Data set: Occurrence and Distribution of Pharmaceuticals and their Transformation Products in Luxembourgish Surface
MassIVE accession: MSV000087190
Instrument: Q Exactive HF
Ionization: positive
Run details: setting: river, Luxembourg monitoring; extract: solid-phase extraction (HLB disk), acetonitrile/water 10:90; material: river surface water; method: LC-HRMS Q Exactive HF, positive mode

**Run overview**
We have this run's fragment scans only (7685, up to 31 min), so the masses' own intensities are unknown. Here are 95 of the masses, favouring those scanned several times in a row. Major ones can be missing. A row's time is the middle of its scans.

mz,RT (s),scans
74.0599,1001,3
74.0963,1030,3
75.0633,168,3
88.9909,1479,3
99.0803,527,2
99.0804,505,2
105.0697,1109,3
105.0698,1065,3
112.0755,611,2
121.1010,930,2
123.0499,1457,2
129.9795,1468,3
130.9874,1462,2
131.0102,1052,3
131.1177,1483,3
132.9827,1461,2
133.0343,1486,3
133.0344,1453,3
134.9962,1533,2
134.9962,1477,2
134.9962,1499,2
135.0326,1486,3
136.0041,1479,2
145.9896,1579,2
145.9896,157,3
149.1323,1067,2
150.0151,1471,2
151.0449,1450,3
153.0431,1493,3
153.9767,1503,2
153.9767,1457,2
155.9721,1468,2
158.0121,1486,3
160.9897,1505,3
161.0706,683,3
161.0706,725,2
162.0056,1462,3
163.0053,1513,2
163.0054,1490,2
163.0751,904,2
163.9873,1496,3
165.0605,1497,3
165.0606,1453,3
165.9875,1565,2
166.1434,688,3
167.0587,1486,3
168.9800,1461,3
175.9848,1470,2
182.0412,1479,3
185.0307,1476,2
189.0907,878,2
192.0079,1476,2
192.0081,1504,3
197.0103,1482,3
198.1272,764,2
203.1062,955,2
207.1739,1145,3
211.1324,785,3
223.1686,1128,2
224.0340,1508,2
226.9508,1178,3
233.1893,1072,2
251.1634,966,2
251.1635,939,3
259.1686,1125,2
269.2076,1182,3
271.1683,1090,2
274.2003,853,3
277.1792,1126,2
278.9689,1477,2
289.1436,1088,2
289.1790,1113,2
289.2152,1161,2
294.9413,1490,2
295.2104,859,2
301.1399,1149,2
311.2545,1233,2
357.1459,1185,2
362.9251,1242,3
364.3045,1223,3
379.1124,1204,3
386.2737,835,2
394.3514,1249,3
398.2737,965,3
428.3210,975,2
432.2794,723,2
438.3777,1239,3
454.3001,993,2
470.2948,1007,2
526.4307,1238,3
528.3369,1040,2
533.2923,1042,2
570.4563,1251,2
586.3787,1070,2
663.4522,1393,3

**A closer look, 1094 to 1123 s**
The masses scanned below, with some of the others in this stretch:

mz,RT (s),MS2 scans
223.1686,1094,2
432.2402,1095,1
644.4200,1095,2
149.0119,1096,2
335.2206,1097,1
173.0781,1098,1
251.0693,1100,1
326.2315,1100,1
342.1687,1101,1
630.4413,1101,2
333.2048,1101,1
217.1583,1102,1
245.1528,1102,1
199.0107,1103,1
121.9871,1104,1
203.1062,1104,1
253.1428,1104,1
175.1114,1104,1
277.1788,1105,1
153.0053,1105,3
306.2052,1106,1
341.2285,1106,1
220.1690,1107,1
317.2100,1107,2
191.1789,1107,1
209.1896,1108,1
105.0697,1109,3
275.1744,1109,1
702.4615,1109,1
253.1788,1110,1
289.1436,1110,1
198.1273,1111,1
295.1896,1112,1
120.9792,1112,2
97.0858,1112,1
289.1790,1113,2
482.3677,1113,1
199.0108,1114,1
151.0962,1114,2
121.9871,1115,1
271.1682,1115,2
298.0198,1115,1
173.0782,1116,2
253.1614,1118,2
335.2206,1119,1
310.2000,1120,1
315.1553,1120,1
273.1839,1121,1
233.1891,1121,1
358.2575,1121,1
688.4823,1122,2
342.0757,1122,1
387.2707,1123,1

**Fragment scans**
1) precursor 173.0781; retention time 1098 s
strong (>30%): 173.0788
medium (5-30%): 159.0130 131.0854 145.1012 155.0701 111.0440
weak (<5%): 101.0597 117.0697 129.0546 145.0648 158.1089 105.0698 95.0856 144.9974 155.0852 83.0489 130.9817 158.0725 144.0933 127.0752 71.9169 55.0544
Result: Formula: undetermined. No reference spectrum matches.

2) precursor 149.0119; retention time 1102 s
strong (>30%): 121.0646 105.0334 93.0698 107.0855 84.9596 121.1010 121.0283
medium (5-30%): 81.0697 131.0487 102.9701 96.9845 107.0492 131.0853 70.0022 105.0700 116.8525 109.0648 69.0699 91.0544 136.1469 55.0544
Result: Losses from the precursor: C2H6O to 102.9701. Formula: undetermined. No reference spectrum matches.

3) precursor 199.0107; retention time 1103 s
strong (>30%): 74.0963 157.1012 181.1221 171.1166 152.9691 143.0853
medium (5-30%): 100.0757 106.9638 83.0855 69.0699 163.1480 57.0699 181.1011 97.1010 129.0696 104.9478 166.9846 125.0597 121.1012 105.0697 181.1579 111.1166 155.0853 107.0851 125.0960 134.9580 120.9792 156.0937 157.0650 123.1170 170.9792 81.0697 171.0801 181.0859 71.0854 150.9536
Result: Likely nickel adduct ion: NiC4H13O5+. A better scan would help confirm this.

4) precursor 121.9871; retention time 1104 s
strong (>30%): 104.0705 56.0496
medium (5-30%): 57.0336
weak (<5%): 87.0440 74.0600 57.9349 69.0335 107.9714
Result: Likely inorganic or metal-containing ion. A better scan would help confirm this.

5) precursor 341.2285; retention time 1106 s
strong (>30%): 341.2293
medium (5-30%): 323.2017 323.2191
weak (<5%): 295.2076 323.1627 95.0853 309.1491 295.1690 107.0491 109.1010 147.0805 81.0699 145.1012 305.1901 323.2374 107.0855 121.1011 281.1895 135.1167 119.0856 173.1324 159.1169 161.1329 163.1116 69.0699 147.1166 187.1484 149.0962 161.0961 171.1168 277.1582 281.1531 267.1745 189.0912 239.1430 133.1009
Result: Losses from the precursor: H2O to 323.2191. Small ions: 173.1324 C13H17+, 171.1168 C13H15+, 161.1329 C12H17+, 159.1169 C12H15+, 147.1166 C11H15+, 145.1012 C11H13+, 135.1167 C10H15+, 133.1009 C10H13+, 121.1011 C9H13+, 119.0856 C9H11+, 109.1010 C8H13+, 107.0855 C8H11+, 95.0853 C7H11+, 81.0699 C6H9+, 69.0699 C5H9+. Formula: undetermined. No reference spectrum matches.

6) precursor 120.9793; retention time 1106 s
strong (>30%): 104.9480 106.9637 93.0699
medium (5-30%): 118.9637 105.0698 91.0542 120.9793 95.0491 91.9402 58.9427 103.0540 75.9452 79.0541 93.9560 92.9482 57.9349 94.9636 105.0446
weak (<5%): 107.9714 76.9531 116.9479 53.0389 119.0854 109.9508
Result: Likely nickel adduct ion: NiC2H7O2+.

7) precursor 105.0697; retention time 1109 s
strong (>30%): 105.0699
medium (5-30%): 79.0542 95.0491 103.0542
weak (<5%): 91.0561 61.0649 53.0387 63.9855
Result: The ion is C8H9+.

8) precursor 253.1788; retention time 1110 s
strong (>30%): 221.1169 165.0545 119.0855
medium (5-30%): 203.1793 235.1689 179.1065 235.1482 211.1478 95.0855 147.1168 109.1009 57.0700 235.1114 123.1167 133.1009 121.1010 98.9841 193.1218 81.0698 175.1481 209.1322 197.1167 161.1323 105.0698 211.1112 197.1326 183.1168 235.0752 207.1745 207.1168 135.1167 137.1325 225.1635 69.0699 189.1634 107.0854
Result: Tentative composition C15H25O3+. A better scan would help confirm this.

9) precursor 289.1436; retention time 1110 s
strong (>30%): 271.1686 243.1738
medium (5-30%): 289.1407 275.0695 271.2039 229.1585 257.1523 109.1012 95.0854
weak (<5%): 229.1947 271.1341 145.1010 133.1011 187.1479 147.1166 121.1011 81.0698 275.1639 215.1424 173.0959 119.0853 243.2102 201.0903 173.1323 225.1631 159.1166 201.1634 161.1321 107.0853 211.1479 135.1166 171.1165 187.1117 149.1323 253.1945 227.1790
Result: Small ions: 109.1012 C8H13+, 95.0854 C7H11+. Formula: undetermined. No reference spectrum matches.

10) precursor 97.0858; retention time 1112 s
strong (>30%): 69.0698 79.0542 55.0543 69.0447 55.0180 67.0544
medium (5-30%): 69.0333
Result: Formula: undetermined. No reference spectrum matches.

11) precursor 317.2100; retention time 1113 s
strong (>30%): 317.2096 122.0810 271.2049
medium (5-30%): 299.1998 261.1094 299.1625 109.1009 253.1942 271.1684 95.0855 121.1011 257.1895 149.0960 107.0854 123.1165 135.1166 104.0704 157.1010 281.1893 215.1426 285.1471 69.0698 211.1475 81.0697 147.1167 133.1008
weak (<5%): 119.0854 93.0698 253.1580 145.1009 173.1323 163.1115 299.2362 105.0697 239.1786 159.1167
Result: Tentative composition C20H29O3+.
Candidates for C20H28O3 [M+H]+, with the chance of each: CC(C)(O)c1ccc2c(c1)CCC1C(C)(C(=O)O)CCCC21C, p=22%; 12-hydroxy-kaura-9(11),16-dien-18-oic acid, C=C1CC23CCC4C(C)(C(=O)O)CCCC4(C)C2=CC(O)C1C3, p=12%; CC1(C(=O)O)CCCC2(C)C3=CCC4CC3(C=C4CO)CCC12, p=3%; none of these, p=63%
Assigned peaks: m/z 317.2096 precursor; m/z 299.1998 C20H27O2+ (loss of H2O); m/z 281.1893 C20H25O+ (loss of 2 H2O); m/z 271.2049 C19H27O+ (loss of CH2O2); m/z 271.1684 C18H23O2+ (loss of C2H6O); m/z 257.1895 C18H25O+ (loss of C2H4O2); m/z 253.1942 C19H25+ (loss of CH2O2 + H2O); m/z 253.1580 C18H21O+; m/z 239.1786 C18H23+ (loss of C2H6O3); m/z 215.1426 C15H19O+; m/z 211.1475 C16H19+; m/z 173.1323 C13H17+; m/z 163.1115 C11H15O+; m/z 159.1167 C12H15+; m/z 157.1010 C12H13+; m/z 149.0960 C10H13O+; m/z 147.1167 C11H15+; m/z 145.1009 C11H13+; m/z 135.1166 C10H15+; m/z 133.1008 C10H13+; m/z 123.1165 C9H15+; m/z 121.1011 C9H13+; m/z 119.0854 C9H11+; m/z 109.1009 C8H13+; m/z 107.0854 C8H11+; m/z 105.0697 C8H9+; m/z 95.0855 C7H11+; m/z 93.0698 C7H9+; m/z 81.0697 C6H9+; m/z 69.0698 C5H9+

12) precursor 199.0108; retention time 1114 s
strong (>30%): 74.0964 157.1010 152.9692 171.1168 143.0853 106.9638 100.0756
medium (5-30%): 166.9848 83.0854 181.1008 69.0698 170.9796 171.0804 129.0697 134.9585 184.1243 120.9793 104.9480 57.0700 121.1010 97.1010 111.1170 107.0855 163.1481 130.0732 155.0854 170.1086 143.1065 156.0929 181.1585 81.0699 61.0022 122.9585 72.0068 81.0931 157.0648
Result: Likely nickel adduct ion: NiC4H13O5+. A better scan would help confirm this.

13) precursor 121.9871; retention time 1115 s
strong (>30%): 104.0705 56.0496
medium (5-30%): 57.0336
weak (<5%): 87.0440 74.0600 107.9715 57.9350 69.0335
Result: Likely inorganic or metal-containing ion. A better scan would help confirm this.

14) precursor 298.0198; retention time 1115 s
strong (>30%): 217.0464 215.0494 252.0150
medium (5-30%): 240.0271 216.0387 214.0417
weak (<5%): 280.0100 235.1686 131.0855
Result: Tentative composition C14H12Cl2NO2+. What was isolated is the M+2 isotope of that ion.

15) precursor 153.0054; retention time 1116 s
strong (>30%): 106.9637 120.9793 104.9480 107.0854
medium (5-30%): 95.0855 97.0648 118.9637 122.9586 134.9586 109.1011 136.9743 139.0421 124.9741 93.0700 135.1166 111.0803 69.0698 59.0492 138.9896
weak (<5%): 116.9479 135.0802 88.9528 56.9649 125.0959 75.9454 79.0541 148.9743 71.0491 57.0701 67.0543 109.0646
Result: Likely inorganic or metal-containing ion. A better scan would help confirm this.

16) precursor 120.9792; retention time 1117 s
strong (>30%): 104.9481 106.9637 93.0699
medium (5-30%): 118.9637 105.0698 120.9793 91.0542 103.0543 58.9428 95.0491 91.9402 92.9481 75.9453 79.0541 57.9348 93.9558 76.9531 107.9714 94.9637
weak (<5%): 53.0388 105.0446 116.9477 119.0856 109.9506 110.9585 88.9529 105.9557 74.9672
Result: Likely inorganic or metal-containing ion.

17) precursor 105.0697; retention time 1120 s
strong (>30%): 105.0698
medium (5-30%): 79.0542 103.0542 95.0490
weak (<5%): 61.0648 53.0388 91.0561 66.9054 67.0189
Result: The ion is C8H9+.

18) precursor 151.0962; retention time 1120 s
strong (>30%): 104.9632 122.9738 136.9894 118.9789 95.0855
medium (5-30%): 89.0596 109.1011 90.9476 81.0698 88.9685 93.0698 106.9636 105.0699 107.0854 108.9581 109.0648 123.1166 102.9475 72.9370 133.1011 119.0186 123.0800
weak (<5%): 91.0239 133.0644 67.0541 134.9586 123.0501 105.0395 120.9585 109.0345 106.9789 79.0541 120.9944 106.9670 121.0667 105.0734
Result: Ion C6H15O4+, likely [M+H]+ of C6H14O4; structure open. Some main peaks are unassigned, so the spectrum may be mixed.

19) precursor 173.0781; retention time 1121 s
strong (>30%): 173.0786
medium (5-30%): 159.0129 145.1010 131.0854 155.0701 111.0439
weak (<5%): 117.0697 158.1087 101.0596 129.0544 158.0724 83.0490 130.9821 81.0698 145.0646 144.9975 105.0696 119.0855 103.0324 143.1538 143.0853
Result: Tentative composition C6H14NaO4+. Another ion of the same compound would help confirm this.

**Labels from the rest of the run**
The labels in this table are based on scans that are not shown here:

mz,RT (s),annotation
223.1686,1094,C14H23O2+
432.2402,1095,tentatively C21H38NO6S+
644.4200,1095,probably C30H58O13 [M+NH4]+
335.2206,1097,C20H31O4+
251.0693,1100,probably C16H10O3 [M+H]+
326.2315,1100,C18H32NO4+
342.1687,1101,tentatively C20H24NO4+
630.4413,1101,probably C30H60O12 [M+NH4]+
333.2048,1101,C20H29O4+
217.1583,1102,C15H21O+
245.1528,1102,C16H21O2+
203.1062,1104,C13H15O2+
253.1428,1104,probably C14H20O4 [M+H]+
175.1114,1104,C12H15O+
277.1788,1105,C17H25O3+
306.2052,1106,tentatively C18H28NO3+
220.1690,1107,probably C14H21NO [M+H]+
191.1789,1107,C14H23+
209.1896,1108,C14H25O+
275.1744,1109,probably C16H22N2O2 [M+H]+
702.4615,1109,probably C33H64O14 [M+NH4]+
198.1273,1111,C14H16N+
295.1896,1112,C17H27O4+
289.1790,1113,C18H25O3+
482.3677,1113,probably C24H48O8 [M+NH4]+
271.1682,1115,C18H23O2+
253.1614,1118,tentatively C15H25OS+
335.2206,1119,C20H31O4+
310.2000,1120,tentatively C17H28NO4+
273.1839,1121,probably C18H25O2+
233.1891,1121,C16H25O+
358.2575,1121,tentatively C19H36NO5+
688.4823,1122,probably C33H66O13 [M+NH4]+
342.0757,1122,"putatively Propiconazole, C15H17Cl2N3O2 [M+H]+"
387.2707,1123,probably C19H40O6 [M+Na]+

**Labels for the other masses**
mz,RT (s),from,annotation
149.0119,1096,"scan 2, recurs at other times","not assigned (perhaps background, or a peak's tail)"
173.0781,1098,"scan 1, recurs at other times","not assigned (perhaps background, or a peak's tail)"
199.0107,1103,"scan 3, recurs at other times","probably a nickel adduct ion (perhaps background, or a peak's tail)"
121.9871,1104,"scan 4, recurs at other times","probably an inorganic or metal-containing ion (perhaps background, or a peak's tail)"
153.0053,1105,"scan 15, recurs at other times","probably an inorganic or metal-containing ion (perhaps background, or a peak's tail)"
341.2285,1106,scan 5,not assigned
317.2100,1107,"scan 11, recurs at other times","tentatively C20H29O3+ (perhaps background, or a peak's tail)"
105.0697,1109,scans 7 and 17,probably C8H9+
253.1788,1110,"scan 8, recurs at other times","tentatively C15H25O3+ (perhaps background, or a peak's tail)"
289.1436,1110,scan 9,not assigned
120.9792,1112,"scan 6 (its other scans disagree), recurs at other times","probably a nickel adduct ion (perhaps background, or a peak's tail)"
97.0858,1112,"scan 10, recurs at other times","not assigned (perhaps background, or a peak's tail)"
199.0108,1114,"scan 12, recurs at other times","probably a nickel adduct ion (perhaps background, or a peak's tail)"
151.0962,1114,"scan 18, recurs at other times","probably C6H14O4 [M+H]+ (the spectrum may be mixed) (perhaps background, or a peak's tail)"
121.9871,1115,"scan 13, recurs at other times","probably an inorganic or metal-containing ion (perhaps background, or a peak's tail)"
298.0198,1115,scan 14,perhaps an isotope peak of C14H12Cl2NO2+
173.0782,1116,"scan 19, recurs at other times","tentatively C6H14NaO4+ (perhaps background, or a peak's tail)"
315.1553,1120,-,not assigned